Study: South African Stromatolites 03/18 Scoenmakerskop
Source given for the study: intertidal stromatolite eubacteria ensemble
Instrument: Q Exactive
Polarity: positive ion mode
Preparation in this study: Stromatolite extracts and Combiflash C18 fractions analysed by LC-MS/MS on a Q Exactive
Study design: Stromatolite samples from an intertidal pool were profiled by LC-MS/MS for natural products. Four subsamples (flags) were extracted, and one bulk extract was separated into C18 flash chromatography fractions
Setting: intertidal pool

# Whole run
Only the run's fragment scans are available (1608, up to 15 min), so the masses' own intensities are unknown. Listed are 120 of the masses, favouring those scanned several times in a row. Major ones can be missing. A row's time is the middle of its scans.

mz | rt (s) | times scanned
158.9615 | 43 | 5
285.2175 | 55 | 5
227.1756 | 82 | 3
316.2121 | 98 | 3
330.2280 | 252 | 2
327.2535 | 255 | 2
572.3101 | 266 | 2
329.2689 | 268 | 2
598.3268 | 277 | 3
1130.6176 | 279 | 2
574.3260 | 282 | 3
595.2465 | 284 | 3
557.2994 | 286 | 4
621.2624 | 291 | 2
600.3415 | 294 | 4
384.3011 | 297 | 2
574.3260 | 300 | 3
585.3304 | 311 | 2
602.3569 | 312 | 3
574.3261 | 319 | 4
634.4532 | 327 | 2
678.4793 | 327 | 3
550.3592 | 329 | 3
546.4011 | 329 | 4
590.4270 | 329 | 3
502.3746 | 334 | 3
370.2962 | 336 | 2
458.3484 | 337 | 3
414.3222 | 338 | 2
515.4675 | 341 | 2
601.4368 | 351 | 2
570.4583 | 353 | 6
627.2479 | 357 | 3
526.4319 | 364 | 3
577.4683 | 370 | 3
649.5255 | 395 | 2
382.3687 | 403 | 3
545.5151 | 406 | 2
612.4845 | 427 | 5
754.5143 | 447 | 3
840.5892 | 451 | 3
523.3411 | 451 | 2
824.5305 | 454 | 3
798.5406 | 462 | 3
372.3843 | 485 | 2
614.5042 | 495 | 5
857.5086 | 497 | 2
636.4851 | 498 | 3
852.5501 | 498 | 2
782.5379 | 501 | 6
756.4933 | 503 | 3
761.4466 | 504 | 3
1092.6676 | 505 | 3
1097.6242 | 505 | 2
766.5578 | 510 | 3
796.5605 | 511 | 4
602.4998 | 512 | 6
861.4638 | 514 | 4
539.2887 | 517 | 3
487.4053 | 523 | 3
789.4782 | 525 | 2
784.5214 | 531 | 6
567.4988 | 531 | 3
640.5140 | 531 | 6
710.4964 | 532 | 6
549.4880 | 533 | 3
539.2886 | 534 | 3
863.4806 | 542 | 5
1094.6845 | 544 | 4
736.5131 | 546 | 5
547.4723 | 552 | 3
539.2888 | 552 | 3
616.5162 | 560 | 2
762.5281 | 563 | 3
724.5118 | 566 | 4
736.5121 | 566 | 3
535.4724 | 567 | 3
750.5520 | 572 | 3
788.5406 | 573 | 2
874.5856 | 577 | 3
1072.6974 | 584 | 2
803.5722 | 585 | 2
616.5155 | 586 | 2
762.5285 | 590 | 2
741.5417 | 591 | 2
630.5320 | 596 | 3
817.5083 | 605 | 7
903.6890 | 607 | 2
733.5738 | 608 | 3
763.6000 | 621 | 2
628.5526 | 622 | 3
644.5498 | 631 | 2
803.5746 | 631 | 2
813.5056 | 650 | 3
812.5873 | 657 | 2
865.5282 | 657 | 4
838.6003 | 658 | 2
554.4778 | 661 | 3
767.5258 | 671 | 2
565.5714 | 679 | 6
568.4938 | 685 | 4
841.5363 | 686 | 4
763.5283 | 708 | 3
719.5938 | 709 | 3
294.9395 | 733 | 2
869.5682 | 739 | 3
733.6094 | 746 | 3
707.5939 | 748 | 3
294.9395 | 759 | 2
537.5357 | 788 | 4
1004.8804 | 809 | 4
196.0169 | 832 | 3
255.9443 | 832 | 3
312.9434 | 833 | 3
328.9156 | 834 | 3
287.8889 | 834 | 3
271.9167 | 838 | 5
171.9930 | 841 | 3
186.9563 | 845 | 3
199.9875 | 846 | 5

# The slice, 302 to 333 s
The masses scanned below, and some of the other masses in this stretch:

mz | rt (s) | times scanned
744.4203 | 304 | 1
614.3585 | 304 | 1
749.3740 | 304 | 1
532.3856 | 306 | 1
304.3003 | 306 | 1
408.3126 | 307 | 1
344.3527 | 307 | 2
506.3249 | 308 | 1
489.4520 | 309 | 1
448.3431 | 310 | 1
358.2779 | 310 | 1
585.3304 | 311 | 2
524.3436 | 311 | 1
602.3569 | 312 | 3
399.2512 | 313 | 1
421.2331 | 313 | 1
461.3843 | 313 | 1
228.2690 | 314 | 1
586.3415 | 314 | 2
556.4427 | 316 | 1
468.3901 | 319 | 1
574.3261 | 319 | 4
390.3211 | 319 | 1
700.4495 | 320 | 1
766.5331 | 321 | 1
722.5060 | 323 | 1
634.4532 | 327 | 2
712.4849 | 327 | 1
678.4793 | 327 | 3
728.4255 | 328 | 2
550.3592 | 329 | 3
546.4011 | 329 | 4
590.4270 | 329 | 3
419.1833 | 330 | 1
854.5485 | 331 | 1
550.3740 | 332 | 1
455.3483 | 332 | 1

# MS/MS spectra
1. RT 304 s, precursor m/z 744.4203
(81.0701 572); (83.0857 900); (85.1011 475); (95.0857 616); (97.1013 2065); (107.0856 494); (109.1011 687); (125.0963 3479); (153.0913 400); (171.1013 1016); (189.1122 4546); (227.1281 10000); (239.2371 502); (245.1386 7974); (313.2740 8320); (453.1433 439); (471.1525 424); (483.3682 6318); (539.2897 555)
Tentatively the lipid SQDG 25:1;O2 (C34H62O14S, [M+NH4]+). Estimated probability 0.90.
Annotated peaks:
  539.2897 C25H47O10S+
  471.1525 C18H31O12S+
  313.2740 C19H37O3+
  245.1386 C12H21O5+
  239.2371 C16H31O+
  227.1281 C12H19O4+
  189.1122 C9H17O4+
  171.1013 C9H15O3+
  153.0913 C9H13O2+
  125.0963 C8H13O+
  109.1011 C8H13+
  107.0856 C8H11+
  97.1013 C7H13+
  95.0857 C7H11+
  85.1011 C6H13+
  83.0857 C6H11+
  81.0701 C6H9+

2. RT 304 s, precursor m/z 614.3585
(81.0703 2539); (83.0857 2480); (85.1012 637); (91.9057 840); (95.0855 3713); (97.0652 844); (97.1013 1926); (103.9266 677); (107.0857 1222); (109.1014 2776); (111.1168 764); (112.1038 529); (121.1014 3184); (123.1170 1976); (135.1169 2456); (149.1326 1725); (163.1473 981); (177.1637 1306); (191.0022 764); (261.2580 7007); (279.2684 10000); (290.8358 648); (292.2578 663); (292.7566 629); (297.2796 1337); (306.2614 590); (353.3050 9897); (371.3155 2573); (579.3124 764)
Low-mass fragments fit 149.1326 C11H17+, 135.1169 C10H15+, 123.1170 C9H15+, 121.1014 C9H13+, 111.1168 C8H15+, 109.1014 C8H13+, 107.0857 C8H11+, 97.1013 C7H13+, 97.0652 C6H9O+, 95.0855 C7H11+, 85.1012 C6H13+, 83.0857 C6H11+, 81.0703 C6H9+.

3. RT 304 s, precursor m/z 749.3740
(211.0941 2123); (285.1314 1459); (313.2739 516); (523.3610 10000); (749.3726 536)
Appears at about the same time as scan 1, and the two masses fit one molecule, C34H62O14S, as [M+NH4]+ there and [M+Na]+ here. Tentatively the lipid SQDG 25:1;O2 (C34H62O14S, [M+Na]+). This ion alone may not settle the call. Estimated probability 0.79.
Annotated peaks:
  749.3726 C34H62NaO14S+ (precursor)
  313.2739 C19H37O3+
  211.0941 C9H16NaO4+

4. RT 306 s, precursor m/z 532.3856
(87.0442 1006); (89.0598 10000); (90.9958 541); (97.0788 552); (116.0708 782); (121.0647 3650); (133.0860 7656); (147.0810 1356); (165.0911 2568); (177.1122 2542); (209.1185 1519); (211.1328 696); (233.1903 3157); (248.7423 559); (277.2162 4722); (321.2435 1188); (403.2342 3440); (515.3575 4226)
Likely CC(C)(C)CC(C)(C)c1ccc(OCCOCCOCCOCCOCCOCCOCCO)cc1 (C28H50O8, [M+NH4]+). Estimated probability 0.78. Likely class: Benzene and substituted derivatives.
Annotated peaks:
  515.3575 C28H51O8+
  403.2342 C20H35O8+ (piece *c1ccc(OCCOCCOCCOCCOCCOCCOCCO)cc1)
  277.2162 C18H29O2+ (piece *CCOCCOc1ccc(C(C)(C)CC(C)(C)C)cc1)
  233.1903 C16H25O+ (piece *CCOc1ccc(C(C)(C)CC(C)(C)C)cc1)
  211.1328 C12H19O3+
  209.1185 C12H17O3+
  165.0911 C10H13O2+
  147.0810 C10H11O+
  121.0647 C8H9O+
  87.0442 C4H7O2+
Structure candidates for C28H50O8 [M+NH4]+, most likely first:
  CC(C)(C)CC(C)(C)c1ccc(OCCOCCOCCOCCOCCOCCOCCO)cc1: 78%
  none of these: 22%

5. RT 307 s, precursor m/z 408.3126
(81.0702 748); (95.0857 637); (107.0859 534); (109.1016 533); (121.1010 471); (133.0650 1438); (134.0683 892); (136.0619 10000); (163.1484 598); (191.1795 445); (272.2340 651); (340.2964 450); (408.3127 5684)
Likely formula C25H37N5 ([M+H]+, ion C25H38N5+). Estimated probability 0.85.
Annotated peaks:
  408.3127 C25H38N5+ (precursor)
  191.1795 C14H23+
  163.1484 C12H19+
  136.0619 C5H6N5+
  121.1010 C9H13+
  109.1016 C8H13+
  107.0859 C8H11+
  95.0857 C7H11+
  81.0702 C6H9+
Structure candidates for C25H37N5 [M+H]+, most likely first:
  C=C1CCC2C(C)(C)CCCC2(C)C1CCC(C)=CCn1cnc2ncnc(N)c21 (in silico): 7%
  CC(C)=CCCC(C)=CCCC(C)=CCCC(C)=CCn1cnc2ncnc(N)c21: 5%
  CC(=CCn1cnc2ncnc(N)c21)CCC1(C)C(C)CCC2(C)C(C)=CCCC21 (in silico): 4%
  CC(=CCn1cnc2ncnc(N)c21)CCC1(C)C2=CCCC(C)(C)C2CCC1C (in silico): 3%
  none of these: 81%

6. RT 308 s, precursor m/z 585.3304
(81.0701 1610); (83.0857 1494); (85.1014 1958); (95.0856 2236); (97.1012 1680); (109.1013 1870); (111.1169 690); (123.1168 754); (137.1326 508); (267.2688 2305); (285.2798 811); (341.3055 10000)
Tentatively the lipid SQMG 18:0 (C27H52O11S, [M+H]+). Estimated probability 0.58.
Annotated peaks:
  341.3055 C21H41O3+
  285.2798 C18H37O2+
  267.2688 C18H35O+
  137.1326 C10H17+
  123.1168 C9H15+
  111.1169 C8H15+
  109.1013 C8H13+
  97.1012 C7H13+
  95.0856 C7H11+
  85.1014 C6H13+
  83.0857 C6H11+
  81.0701 C6H9+

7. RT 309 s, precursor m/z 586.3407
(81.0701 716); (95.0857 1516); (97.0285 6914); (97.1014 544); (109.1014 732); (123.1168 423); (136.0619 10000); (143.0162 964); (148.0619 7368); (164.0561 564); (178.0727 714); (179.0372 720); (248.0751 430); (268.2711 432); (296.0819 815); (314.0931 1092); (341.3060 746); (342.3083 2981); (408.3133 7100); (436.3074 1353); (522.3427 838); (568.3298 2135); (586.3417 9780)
Losses from the precursor: H2O to 568.3298. Low-mass fragments fit 148.0619 C6H6N5+, 136.0619 C5H6N5+, 109.1014 C8H13+, 97.1014 C7H13+, 97.0285 C5H5O2+, 95.0857 C7H11+, 81.0701 C6H9+. Often a marker: 136.0619 (protonated adenine); isomers are possible.

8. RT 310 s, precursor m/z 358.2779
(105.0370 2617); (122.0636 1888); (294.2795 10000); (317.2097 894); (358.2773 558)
Tentative composition C20H40NO2S+. Estimated probability 0.64.
Annotated peaks:
  358.2773 C20H40NO2S+ (precursor)
  294.2795 C19H36NO+
  122.0636 C4H12NOS+
  105.0370 C4H9OS+
Structure candidates for C20H39NO2S [M+H]+, most likely first:
  CCCCCCC=CCCCCCCCC(=O)NCCCS(C)=O (in silico): 12%
  none of these: 88%

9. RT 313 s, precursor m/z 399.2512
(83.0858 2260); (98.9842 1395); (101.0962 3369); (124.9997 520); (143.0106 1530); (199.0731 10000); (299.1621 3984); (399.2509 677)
C18H39O7P, seen as [M+H]+. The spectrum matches Tri(butoxyethyl)phosphate, CCCCOCCOP(=O)(OCCOCCCC)OCCOCCCC (MSI level 2). No standard was run, so an isomer is possible. (Organic phosphoric acids and derivatives).
Annotated peaks:
  399.2509 C18H40O7P+ (precursor)
  299.1621 C12H28O6P+ (piece *OP(=O)(OCCOCCCC)OCCOCCCC)
  199.0731 C6H16O5P+
  143.0106 C2H8O5P+
  124.9997 C2H6O4P+
  101.0962 C6H13O+ (piece *CCOCCCC)
  98.9842 H4O4P+
  83.0858 C6H11+

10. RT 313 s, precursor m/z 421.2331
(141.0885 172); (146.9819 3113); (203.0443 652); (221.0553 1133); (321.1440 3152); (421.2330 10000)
Comes out with scan 9, and the two masses fit one molecule, C18H39O7P, as [M+H]+ there and [M+Na]+ here. So this ion is probably C18H39NaO7P+.
Annotated peaks:
  421.2330 C18H39NaO7P+ (precursor)
  321.1440 C12H27NaO6P+
  221.0553 C6H15NaO5P+
  203.0443 C6H13NaO4P+
  146.9819 C2H5NaO4P+
  141.0885 C6H14NaO2+
Structure candidates for C18H39O7P [M+Na]+, most likely first:
  Tri(butoxyethyl)phosphate, CCCCOCCOP(=O)(OCCOCCCC)OCCOCCCC: 14%
  none of these: 86%

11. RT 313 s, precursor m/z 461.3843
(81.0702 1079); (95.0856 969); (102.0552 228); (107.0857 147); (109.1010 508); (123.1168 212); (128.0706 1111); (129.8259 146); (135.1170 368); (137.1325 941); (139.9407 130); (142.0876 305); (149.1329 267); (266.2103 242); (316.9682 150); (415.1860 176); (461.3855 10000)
Low-mass fragments fit 149.1329 C11H17+, 137.1325 C10H17+, 135.1170 C10H15+, 128.0706 C6H10NO2+, 123.1168 C9H15+, 109.1010 C8H13+, 107.0857 C8H11+, 102.0552 C4H8NO2+, 95.0856 C7H11+, 81.0702 C6H9+.

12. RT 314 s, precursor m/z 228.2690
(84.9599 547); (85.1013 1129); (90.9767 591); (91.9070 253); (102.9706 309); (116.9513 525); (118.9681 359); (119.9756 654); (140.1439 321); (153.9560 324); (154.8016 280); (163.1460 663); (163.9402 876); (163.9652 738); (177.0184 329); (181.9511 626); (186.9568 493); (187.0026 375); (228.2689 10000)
The ion is C15H34N+.

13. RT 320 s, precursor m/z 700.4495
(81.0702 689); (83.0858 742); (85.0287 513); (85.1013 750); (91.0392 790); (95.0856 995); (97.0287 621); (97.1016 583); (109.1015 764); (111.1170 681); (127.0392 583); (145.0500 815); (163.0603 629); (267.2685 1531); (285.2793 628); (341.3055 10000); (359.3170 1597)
Tentative composition C33H66NO14+.
Annotated peaks:
  359.3170 C21H43O4+
  341.3055 C21H41O3+
  285.2793 C18H37O2+
  267.2685 C18H35O+
  163.0603 C6H11O5+
  145.0500 C6H9O4+
  127.0392 C6H7O3+
  111.1170 C8H15+
  109.1015 C8H13+
  97.1016 C7H13+
  97.0287 C5H5O2+
  95.0856 C7H11+
  91.0392 C3H7O3+
  85.1013 C6H13+
  85.0287 C4H5O2+
  83.0858 C6H11+
  81.0702 C6H9+

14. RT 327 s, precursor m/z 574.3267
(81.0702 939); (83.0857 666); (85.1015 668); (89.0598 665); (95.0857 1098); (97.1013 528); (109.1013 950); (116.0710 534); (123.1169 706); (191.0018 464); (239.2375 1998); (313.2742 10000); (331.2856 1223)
Tentatively the lipid SQMG 16:0 (C25H48O11S, [M+NH4]+). Estimated probability 0.58.
Annotated peaks:
  331.2856 C19H39O4+
  313.2742 C19H37O3+
  239.2375 C16H31O+
  191.0018 C6H7O5S+
  123.1169 C9H15+
  109.1013 C8H13+
  97.1013 C7H13+
  95.0857 C7H11+
  89.0598 C4H9O2+
  85.1015 C6H13+
  83.0857 C6H11+
  81.0702 C6H9+

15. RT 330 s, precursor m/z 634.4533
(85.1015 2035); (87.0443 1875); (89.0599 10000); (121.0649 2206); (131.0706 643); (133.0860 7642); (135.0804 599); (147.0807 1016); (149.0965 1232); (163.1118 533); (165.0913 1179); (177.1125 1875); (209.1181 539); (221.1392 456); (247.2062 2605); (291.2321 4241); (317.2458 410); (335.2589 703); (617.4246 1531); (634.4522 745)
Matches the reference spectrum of Nonoxynol-9. Formula C33H60O10, ion [M+NH4]+, structure CCCCCCCCCc1ccc(OCCOCCOCCOCCOCCOCCOCCOCCOCCO)cc1. Belongs to Benzenoids > Phenol ethers.
Annotated peaks:
  634.4522 C33H64NO10+ (precursor)
  617.4246 C33H61O10+
  335.2589 C21H35O3+ (piece *CCOCCOCCOc1ccc(CCCCCCCCC)cc1)
  291.2321 C19H31O2+ (piece *CCOCCOc1ccc(CCCCCCCCC)cc1)
  247.2062 C17H27O+ (piece *CCOc1ccc(CCCCCCCCC)cc1)
  221.1392 C10H21O5+ (piece *CCOCCOCCOCCOCCO)
  209.1181 C12H17O3+
  177.1125 C8H17O4+ (piece *CCOCCOCCOCCO)
  165.0913 C10H13O2+
  163.1118 C11H15O+
  149.0965 C10H13O+
  147.0807 C10H11O+
  135.0804 C9H11O+
  133.0860 C6H13O3+ (piece *CCOCCOCCO)
  131.0706 C6H11O3+
  121.0649 C8H9O+
  89.0599 C4H9O2+ (piece *CCOCCO)
  87.0443 C4H7O2+
  85.1015 C6H13+ (piece *CCCCCC)

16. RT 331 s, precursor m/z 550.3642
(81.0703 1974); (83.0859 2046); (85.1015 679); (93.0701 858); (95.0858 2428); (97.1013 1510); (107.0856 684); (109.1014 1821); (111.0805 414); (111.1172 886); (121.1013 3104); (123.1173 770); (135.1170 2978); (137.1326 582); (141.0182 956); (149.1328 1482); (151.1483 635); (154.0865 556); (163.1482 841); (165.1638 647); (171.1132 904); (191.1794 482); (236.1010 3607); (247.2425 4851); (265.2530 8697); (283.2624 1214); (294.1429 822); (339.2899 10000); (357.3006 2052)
Tentative composition C33H48N3O4+. Estimated probability 0.59.
Annotated peaks:
  357.3006 C21H41O4+
  339.2899 C21H39O3+
  265.2530 C18H33O+
  247.2425 C18H31+
  191.1794 C14H23+
  171.1132 C8H15N2O2+
  165.1638 C12H21+
  163.1482 C12H19+
  154.0865 C8H12NO2+
  151.1483 C11H19+
  149.1328 C11H17+
  141.0182 C6H5O4+
  137.1326 C10H17+
  135.1170 C10H15+
  123.1173 C9H15+
  121.1013 C9H13+
  111.1172 C8H15+
  111.0805 C7H11O+
  109.1014 C8H13+
  107.0856 C8H11+
  97.1013 C7H13+
  95.0858 C7H11+
  93.0701 C7H9+
  85.1015 C6H13+
  83.0859 C6H11+
  81.0703 C6H9+

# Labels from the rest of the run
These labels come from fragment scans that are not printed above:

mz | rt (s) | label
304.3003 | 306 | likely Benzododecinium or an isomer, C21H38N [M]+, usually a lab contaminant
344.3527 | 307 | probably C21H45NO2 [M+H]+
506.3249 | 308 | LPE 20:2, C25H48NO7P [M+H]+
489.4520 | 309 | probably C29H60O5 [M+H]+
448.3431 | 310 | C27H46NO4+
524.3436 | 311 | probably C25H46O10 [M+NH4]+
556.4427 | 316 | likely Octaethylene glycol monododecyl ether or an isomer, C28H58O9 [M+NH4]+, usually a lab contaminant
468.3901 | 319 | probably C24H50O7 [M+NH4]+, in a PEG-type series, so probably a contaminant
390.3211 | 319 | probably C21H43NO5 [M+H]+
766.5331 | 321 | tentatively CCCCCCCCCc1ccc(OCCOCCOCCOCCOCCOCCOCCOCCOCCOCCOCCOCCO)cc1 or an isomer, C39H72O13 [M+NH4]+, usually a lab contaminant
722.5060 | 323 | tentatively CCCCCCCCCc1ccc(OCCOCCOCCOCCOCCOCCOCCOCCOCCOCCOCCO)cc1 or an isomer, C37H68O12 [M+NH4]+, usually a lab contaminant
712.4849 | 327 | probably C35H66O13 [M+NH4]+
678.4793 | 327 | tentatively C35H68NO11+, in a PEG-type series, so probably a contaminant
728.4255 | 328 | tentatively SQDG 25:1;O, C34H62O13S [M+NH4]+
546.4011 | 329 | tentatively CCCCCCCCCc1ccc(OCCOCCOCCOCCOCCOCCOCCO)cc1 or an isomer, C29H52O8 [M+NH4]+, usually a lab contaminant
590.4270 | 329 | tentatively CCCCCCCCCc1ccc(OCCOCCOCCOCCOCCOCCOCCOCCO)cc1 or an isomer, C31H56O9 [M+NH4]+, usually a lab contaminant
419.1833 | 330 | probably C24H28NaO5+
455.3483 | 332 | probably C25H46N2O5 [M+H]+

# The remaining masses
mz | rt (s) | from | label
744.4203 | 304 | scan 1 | tentatively SQDG 25:1;O2, C34H62O14S [M+NH4]+
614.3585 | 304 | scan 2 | unassigned
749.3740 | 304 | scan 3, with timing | probably [M+Na]+ of the molecule that gives 744.4203 (tentatively SQDG 25:1;O2)
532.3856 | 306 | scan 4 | likely CC(C)(C)CC(C)(C)c1ccc(OCCOCCOCCOCCOCCOCCOCCO)cc1, C28H50O8 [M+NH4]+, usually a lab contaminant
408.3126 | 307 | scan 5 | probably C25H37N5 [M+H]+
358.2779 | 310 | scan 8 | tentatively C20H40NO2S+
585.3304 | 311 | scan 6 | tentatively SQMG 18:0, C27H52O11S [M+H]+
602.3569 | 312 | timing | probably [M+NH4]+ of the molecule that gives 585.3304 (tentatively SQMG 18:0)
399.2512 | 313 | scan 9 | putatively Tri(butoxyethyl)phosphate, C18H39O7P [M+H]+, usually a lab contaminant
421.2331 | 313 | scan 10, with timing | probably [M+Na]+ of the molecule that gives 399.2512 (putatively Tri(butoxyethyl)phosphate), usually a lab contaminant
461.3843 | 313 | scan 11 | unassigned
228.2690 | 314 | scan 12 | probably C15H34N+
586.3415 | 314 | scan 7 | unassigned
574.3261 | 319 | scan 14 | tentatively SQMG 16:0, C25H48O11S [M+NH4]+
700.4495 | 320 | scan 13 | tentatively C33H66NO14+
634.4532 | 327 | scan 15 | putatively Nonoxynol-9, C33H60O10 [M+NH4]+, usually a lab contaminant
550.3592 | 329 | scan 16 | tentatively C33H48N3O4+
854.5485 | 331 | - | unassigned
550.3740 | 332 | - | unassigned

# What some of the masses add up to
- At 304 s, 2 masses probably come from one molecule, tentatively SQDG 25:1;O2 (C34H62O14S): 744.4203 [M+NH4]+ and 749.3740 [M+Na]+.
- At 311 s, 2 masses probably come from one molecule, tentatively SQMG 18:0 (C27H52O11S): 585.3304 [M+H]+ and 602.3569 [M+NH4]+.
- At 313 s, 2 masses probably come from one molecule, putatively Tri(butoxyethyl)phosphate (C18H39O7P), usually a lab contaminant: 399.2512 [M+H]+ and 421.2331 [M+Na]+.